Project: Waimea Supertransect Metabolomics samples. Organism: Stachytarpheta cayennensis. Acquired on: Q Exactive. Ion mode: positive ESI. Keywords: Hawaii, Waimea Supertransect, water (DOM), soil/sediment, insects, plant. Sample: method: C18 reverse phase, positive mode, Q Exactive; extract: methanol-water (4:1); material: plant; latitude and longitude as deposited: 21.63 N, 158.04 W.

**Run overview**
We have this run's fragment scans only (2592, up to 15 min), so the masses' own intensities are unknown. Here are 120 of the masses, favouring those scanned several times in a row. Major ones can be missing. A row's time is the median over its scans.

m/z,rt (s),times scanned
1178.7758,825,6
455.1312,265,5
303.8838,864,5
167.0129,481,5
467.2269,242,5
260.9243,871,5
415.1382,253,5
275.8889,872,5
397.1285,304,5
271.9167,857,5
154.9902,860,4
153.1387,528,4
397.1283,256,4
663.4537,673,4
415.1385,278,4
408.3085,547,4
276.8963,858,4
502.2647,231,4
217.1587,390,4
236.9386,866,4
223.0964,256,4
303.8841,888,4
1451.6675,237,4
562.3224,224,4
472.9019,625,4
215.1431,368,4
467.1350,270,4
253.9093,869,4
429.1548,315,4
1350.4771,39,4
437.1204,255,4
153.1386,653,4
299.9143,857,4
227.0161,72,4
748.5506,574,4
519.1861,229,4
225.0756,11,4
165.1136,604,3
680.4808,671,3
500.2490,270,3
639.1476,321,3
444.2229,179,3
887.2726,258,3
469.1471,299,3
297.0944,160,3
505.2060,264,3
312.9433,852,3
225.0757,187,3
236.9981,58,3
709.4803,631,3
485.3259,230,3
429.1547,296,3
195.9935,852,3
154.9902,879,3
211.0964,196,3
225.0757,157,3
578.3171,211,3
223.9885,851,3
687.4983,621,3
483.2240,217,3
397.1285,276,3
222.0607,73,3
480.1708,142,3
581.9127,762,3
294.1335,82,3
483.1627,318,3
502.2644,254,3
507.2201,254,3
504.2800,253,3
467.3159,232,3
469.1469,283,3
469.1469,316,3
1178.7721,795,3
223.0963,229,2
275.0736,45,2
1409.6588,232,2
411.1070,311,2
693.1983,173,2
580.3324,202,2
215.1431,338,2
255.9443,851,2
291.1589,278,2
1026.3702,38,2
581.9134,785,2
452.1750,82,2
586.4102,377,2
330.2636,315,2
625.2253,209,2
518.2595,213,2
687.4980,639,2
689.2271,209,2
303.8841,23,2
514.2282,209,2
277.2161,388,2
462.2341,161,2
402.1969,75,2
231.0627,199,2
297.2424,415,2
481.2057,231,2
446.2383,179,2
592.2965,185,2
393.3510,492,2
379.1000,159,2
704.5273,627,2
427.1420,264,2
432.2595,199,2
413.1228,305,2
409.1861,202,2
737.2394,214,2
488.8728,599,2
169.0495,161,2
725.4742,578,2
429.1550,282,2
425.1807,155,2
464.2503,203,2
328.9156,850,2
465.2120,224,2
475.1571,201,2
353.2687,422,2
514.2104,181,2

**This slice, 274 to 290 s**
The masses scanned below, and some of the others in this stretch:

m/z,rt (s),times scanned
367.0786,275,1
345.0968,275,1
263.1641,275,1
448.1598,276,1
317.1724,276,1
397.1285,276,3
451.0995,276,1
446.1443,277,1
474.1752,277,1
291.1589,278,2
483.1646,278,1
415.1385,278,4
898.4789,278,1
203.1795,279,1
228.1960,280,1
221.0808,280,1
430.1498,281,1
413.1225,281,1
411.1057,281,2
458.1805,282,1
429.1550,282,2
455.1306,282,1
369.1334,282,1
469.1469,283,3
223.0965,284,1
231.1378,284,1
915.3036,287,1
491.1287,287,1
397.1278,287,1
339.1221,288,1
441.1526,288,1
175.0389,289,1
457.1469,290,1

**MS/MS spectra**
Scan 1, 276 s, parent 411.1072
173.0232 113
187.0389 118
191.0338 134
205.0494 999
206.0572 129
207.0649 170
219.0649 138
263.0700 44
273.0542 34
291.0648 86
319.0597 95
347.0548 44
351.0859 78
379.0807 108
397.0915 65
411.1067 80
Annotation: Tentative composition C22H19O8+.
Peak assignments:
- 187.0389 C11H7O3+
- 191.0338 C10H7O4+
- 205.0494 C11H9O4+
- 206.0572 C11H10O4+•
- 207.0649 C11H11O4+
- 219.0649 C12H11O4+
- 263.0700 C17H11O3+
- 291.0648 C18H11O4+
- 319.0597 C19H11O5+ loss of C3H8O3
- 347.0548 C20H11O6+
- 351.0859 C20H15O6+ loss of C2H4O2
- 379.0807 C21H15O7+ loss of CH4O
- 397.0915 C21H17O8+ loss of CH2
- 411.1067 C22H19O8+ precursor

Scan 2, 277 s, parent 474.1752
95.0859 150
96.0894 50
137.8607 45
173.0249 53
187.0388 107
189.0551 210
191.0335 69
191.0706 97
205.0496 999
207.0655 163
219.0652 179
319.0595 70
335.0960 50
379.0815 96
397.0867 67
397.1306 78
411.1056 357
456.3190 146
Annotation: Likely formula C24H24O9 ([M+NH4]+, ion C24H28NO9+).
Peak assignments:
- 95.0859 C7H11+
- 187.0388 C11H7O3+
- 189.0551 C11H9O3+
- 191.0335 C10H7O4+
- 191.0706 C11H11O3+
- 205.0496 C11H9O4+
- 207.0655 C11H11O4+
- 219.0652 C12H11O4+
- 379.0815 C21H15O7+

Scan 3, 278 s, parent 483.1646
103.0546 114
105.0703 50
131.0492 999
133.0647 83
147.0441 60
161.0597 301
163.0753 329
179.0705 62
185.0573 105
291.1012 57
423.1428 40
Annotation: Likely formula C24H28O9 ([M+Na]+, ion C24H28NaO9+). Class: Phenols.
Possible structures for C24H28O9 [M+Na]+ (probability):
- COc1cc(C(O)C(COC(C)=O)Oc2ccc(C=CCOC(C)=O)cc2OC)ccc1O 0.50
- COc1cc(C(O)C(COC(C)=O)Oc2ccc(C=CCOC(C)=O)cc2)cc(OC)c1O 0.04
- other 0.46
Peak assignments:
- 103.0546 C8H7+
- 105.0703 C8H9+
- 131.0492 C9H7O+
- 133.0647 C9H9O+
- 147.0441 C9H7O2+
- 161.0597 C10H9O2+
- 163.0753 C10H11O2+
- 179.0705 C10H11O3+
- 185.0573 C10H10NaO2+
- 291.1012 C19H15O3+

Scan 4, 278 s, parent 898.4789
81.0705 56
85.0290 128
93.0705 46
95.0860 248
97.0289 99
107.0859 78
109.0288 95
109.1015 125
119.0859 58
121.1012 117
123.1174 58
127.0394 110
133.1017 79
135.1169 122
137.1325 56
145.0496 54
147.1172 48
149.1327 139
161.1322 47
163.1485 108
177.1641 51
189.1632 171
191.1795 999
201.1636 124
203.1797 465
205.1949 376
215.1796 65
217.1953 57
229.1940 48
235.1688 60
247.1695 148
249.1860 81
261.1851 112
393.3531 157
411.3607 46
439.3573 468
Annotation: Likely formula C45H68O17 ([M+NH4]+, ion C45H72NO17+). Class: Prenol lipids.
Peak assignments:
- 81.0705 C6H9+
- 85.0290 C4H5O2+
- 93.0705 C7H9+
- 95.0860 C7H11+
- 97.0289 C5H5O2+
- 107.0859 C8H11+
- 109.0288 C6H5O2+
- 109.1015 C8H13+
- 119.0859 C9H11+
- 121.1012 C9H13+
- 123.1174 C9H15+
- 127.0394 C6H7O3+
- 133.1017 C10H13+
- 135.1169 C10H15+
- 137.1325 C10H17+
- 145.0496 C6H9O4+
- 147.1172 C11H15+
- 149.1327 C11H17+
- 161.1322 C12H17+
- 163.1485 C12H19+
- 177.1641 C13H21+
- 189.1632 C14H21+
- 191.1795 C14H23+
- 201.1636 C15H21+
- 203.1797 C15H23+
- 205.1949 C15H25+
- 215.1796 C16H23+
- 217.1953 C16H25+
- 235.1688 C15H23O2+
- 247.1695 C16H23O2+
- 249.1860 C16H25O2+
- 261.1851 C17H25O2+
- 393.3531 C29H45+
- 439.3573 C30H47O2+

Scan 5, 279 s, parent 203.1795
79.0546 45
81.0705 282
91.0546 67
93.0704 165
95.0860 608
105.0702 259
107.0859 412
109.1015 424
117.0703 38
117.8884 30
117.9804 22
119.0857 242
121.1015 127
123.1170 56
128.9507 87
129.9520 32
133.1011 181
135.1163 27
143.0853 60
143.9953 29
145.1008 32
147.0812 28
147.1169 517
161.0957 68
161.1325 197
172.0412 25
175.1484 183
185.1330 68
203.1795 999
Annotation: Composition C15H23+; not identified further.
Peak assignments:
- 79.0546 C6H7+
- 81.0705 C6H9+
- 91.0546 C7H7+
- 93.0704 C7H9+
- 95.0860 C7H11+
- 105.0702 C8H9+ loss of C7H14
- 107.0859 C8H11+ loss of C7H12
- 109.1015 C8H13+ loss of C7H10
- 117.0703 C9H9+ loss of C6H14
- 119.0857 C9H11+ loss of C6H12
- 121.1015 C9H13+ loss of C6H10
- 123.1170 C9H15+ loss of C6H8
- 133.1011 C10H13+ loss of C5H10
- 135.1163 C10H15+ loss of C5H8
- 145.1008 C11H13+ loss of C4H10
- 147.1169 C11H15+ loss of C4H8
- 161.1325 C12H17+ loss of C3H6
- 175.1484 C13H19+ loss of C2H4
- 203.1795 C15H23+ precursor

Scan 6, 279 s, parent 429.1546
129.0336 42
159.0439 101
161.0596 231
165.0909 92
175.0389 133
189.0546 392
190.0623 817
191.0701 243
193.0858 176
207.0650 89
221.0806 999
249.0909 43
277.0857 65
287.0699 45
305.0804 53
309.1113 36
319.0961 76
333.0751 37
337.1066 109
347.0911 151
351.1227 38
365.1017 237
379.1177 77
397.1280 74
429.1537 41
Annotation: Likely formula C23H24O8 ([M+H]+, ion C23H25O8+).
Possible structures for C23H24O8 [M+H]+ (probability):
- COC(=O)C=Cc1ccc(OCOc2ccc(C=CC(=O)OC)cc2OC)c(OC)c1 0.18
- COC(=O)C=Cc1cc(OC)c2c(c1)C(C(=O)OC)C(c1ccc(OC)c(OC)c1)O2 0.07
- other 0.75
Peak assignments:
- 129.0336 C9H5O+
- 159.0439 C10H7O2+
- 161.0596 C10H9O2+
- 165.0909 C10H13O2+
- 175.0389 C10H7O3+
- 189.0546 C11H9O3+
- 190.0623 C11H10O3+•
- 191.0701 C11H11O3+
- 193.0858 C11H13O3+
- 207.0650 C11H11O4+
- 221.0806 C12H13O4+
- 249.0909 C17H13O2+
- 277.0857 C18H13O3+
- 319.0961 C20H15O4+
- 337.1066 C20H17O5+ loss of C3H8O3
- 347.0911 C21H15O5+
- 365.1017 C21H17O6+
- 379.1177 C22H19O6+
- 397.1280 C22H21O7+ loss of CH4O
- 429.1537 C23H25O8+ precursor

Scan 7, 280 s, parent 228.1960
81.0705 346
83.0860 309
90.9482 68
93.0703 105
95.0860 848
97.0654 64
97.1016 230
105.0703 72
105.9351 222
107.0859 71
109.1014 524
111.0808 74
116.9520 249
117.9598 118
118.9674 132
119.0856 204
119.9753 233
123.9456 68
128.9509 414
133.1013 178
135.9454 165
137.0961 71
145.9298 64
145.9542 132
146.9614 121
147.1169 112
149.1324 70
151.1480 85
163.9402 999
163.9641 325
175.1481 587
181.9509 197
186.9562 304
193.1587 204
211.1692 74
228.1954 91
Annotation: Composition C13H26NO2+; not identified further.
Peak assignments:
- 81.0705 C6H9+
- 83.0860 C6H11+
- 93.0703 C7H9+
- 95.0860 C7H11+
- 97.0654 C6H9O+
- 97.1016 C7H13+
- 105.0703 C8H9+
- 107.0859 C8H11+
- 109.1014 C8H13+
- 111.0808 C7H11O+
- 119.0856 C9H11+
- 133.1013 C10H13+
- 147.1169 C11H15+
- 149.1324 C11H17+
- 151.1480 C11H19+ loss of C2H7NO2
- 175.1481 C13H19+ loss of 2 H2O + NH3
- 193.1587 C13H21O+ loss of H2O + NH3
- 211.1692 C13H23O2+ loss of NH3
- 228.1954 C13H26NO2+ precursor

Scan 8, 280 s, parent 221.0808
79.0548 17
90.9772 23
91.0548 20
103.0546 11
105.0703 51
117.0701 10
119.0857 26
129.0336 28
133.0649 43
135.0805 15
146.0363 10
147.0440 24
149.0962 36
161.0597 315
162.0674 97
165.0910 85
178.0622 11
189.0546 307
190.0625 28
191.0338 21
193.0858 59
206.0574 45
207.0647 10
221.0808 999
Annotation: Composition C12H13O4+; not identified further.
Peak assignments:
- 79.0548 C6H7+
- 91.0548 C7H7+
- 105.0703 C8H9+
- 119.0857 C9H11+
- 129.0336 C9H5O+ loss of C3H8O3
- 133.0649 C9H9O+ loss of C3H4O3
- 135.0805 C9H11O+ loss of C3H2O3
- 147.0440 C9H7O2+ loss of C3H6O2
- 149.0962 C10H13O+ loss of C2O3
- 161.0597 C10H9O2+ loss of C2H4O2
- 162.0674 C10H10O2+•
- 165.0910 C10H13O2+ loss of C2O2
- 189.0546 C11H9O3+ loss of CH4O
- 191.0338 C10H7O4+ loss of C2H6
- 193.0858 C11H13O3+ loss of CO
- 206.0574 C11H10O4+•
- 221.0808 C12H13O4+ precursor

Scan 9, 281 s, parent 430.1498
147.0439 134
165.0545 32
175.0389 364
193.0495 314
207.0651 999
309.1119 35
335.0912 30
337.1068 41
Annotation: Composition C22H24NO8+; not identified further.
Peak assignments:
- 147.0439 C9H7O2+
- 175.0389 C10H7O3+
- 193.0495 C10H9O4+
- 207.0651 C11H11O4+
- 337.1068 C20H17O5+ loss of C2H7NO3

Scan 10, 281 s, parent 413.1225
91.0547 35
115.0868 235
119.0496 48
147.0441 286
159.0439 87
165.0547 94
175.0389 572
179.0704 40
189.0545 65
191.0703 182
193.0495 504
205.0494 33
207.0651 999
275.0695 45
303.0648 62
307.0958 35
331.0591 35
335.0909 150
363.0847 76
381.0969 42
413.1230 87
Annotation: Tentative composition C22H21O8+.
Peak assignments:
- 119.0496 C8H7O+
- 147.0441 C9H7O2+
- 159.0439 C10H7O2+
- 165.0547 C9H9O3+
- 175.0389 C10H7O3+
- 189.0545 C11H9O3+
- 191.0703 C11H11O3+
- 193.0495 C10H9O4+
- 207.0651 C11H11O4+
- 303.0648 C19H11O4+
- 335.0909 C20H15O5+ loss of C2H6O3
- 381.0969 C21H17O7+ loss of CH4O
- 413.1230 C22H21O8+ precursor

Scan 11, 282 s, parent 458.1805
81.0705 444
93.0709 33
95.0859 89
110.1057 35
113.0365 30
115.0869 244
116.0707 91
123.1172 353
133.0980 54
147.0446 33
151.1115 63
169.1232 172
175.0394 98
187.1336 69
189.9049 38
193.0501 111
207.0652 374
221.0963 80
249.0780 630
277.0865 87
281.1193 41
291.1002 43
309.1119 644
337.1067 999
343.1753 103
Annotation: Low-mass fragments fit 169.1232 C10H17O2+, 123.1172 C9H15+, 116.0707 C5H10NO2+, 115.0869 C5H11N2O+, 95.0859 C7H11+, 81.0705 C6H9+.

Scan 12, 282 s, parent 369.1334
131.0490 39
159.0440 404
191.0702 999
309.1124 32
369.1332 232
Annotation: Likely formula C21H20O6 ([M+H]+, ion C21H21O6+).
Peak assignments:
- 159.0440 C10H7O2+
- 191.0702 C11H11O3+
- 369.1332 C21H21O6+ precursor

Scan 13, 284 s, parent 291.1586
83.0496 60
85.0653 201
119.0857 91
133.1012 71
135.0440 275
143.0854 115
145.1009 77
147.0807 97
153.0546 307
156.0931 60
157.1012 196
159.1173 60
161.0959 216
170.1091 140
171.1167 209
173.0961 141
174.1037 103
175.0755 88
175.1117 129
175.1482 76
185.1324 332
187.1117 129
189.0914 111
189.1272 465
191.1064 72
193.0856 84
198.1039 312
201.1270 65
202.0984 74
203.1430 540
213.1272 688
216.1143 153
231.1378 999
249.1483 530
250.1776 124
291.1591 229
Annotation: Composition C17H23O4+; not identified further.
Peak assignments:
- 83.0496 C5H7O+
- 85.0653 C5H9O+
- 119.0857 C9H11+
- 133.1012 C10H13+
- 135.0440 C8H7O2+
- 143.0854 C11H11+
- 145.1009 C11H13+
- 147.0807 C10H11O+
- 153.0546 C8H9O3+
- 157.1012 C12H13+
- 159.1173 C12H15+
- 161.0959 C11H13O+
- 170.1091 C13H14+•
- 171.1167 C13H15+
- 173.0961 C12H13O+
- 174.1037 C12H14O+•
- 175.0755 C11H11O2+
- 175.1117 C12H15O+
- 175.1482 C13H19+
- 185.1324 C14H17+
- 187.1117 C13H15O+
- 189.0914 C12H13O2+
- 189.1272 C13H17O+
- 191.1064 C12H15O2+
- 193.0856 C11H13O3+ loss of C6H10O
- 198.1039 C14H14O+•
- 201.1270 C14H17O+ loss of C3H6O3
- 203.1430 C14H19O+ loss of C3H4O3
- 213.1272 C15H17O+ loss of C2H6O3
- 216.1143 C14H16O2+•
- 231.1378 C15H19O2+ loss of C2H4O2
- 249.1483 C15H21O3+ loss of C2H2O
- 291.1591 C17H23O4+ precursor

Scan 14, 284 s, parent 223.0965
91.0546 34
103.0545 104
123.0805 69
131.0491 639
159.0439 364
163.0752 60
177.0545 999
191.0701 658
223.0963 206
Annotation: Likely formula C12H14O4 ([M+H]+, ion C12H15O4+).
Possible structures for C12H14O4 [M+H]+ (probability):
- dimethyl 2-benzylpropanedioate, COC(=O)C(Cc1ccccc1)C(=O)OC 0.06
- dimethyl 3,3a,6,6a-tetrahydropentalene-1,4-dicarboxylate, COC(=O)C1=CCC2C(C(=O)OC)=CCC12 0.04
- other 0.90
Peak assignments:
- 103.0545 C8H7+
- 123.0805 C8H11O+
- 131.0491 C9H7O+ loss of C3H8O3
- 159.0439 C10H7O2+
- 163.0752 C10H11O2+ loss of C2H4O2
- 177.0545 C10H9O3+ loss of C2H6O
- 191.0701 C11H11O3+ loss of CH4O
- 223.0963 C12H15O4+ precursor

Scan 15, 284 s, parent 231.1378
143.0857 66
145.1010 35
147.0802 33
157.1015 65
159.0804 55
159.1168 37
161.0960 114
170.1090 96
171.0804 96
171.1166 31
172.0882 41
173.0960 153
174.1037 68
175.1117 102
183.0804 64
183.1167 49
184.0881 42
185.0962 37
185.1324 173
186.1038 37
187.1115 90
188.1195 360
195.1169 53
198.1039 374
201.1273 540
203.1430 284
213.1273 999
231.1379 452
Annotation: Composition C15H19O2+; not identified further.
Peak assignments:
- 143.0857 C11H11+ loss of C4H8O2
- 157.1015 C12H13+ loss of C3H6O2
- 159.0804 C11H11O+ loss of C4H8O
- 161.0960 C11H13O+ loss of C4H6O
- 171.0804 C12H11O+ loss of C3H8O
- 173.0960 C12H13O+ loss of C3H6O
- 175.1117 C12H15O+ loss of C3H4O
- 183.0804 C13H11O+
- 183.1167 C14H15+ loss of CH4O2
- 185.1324 C14H17+ loss of CH2O2
- 187.1115 C13H15O+ loss of C2H4O
- 188.1195 C13H16O+•
- 195.1169 C15H15+ loss of 2 H2O
- 198.1039 C14H14O+•
- 201.1273 C14H17O+ loss of CH2O
- 203.1430 C14H19O+ loss of CO
- 213.1273 C15H17O+ loss of H2O
- 231.1379 C15H19O2+ precursor

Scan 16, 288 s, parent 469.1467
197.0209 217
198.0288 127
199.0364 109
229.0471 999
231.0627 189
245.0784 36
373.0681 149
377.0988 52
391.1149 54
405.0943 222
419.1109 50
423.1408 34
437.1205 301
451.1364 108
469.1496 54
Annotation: Tentative composition C23H26NaO9+. Possibly formed in the source.
Peak assignments:
- 197.0209 C10H6NaO3+
- 198.0288 C10H7NaO3+•
- 199.0364 C10H8NaO3+
- 229.0471 C11H10NaO4+
- 231.0627 C11H12NaO4+
- 377.0988 C20H18NaO6+ loss of C3H8O3
- 391.1149 C21H20NaO6+ loss of C2H6O3
- 437.1205 C22H22NaO8+ loss of CH4O
- 451.1364 C23H24NaO8+ loss of H2O
- 469.1496 C23H26NaO9+ precursor

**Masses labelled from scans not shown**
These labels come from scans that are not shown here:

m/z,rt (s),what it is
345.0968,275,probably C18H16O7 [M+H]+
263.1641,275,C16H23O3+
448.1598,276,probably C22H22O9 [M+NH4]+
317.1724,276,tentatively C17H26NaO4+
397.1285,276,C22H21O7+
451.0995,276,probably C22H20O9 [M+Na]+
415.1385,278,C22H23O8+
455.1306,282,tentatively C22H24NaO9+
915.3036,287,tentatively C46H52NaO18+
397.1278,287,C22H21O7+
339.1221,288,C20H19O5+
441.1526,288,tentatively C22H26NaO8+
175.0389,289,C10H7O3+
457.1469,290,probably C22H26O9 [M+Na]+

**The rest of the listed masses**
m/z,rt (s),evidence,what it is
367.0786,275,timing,probably [M+Na]+ of the molecule that gives 345.0968 (C18H16O7)
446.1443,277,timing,probably [M+NH4]+ of the molecule that gives 451.0995 (C22H20O9)
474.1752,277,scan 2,probably C24H24O9 [M+NH4]+
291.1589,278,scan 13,C17H23O4+
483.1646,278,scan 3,probably C24H28O9 [M+Na]+
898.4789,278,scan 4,probably C45H68O17 [M+NH4]+
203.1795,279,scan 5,C15H23+
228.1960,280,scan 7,C13H26NO2+
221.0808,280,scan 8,C12H13O4+
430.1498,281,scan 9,C22H24NO8+
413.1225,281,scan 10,tentatively C22H21O8+
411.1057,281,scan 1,tentatively C22H19O8+
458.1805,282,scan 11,unknown
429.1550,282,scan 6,probably C23H24O8 [M+H]+
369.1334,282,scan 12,probably C21H20O6 [M+H]+
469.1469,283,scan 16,tentatively C23H26NaO9+
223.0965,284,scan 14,probably C12H14O4 [M+H]+
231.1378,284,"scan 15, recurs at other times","C15H19O2+ (perhaps background, or a peak's tail)"
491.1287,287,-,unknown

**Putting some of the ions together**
- At 275 s, 2 masses probably come from one molecule, C18H16O7: 345.0968 [M+H]+ and 367.0786 [M+Na]+.
- At 276 s, 2 masses probably come from one molecule, C22H20O9: 451.0995 [M+Na]+ and 446.1443 [M+NH4]+.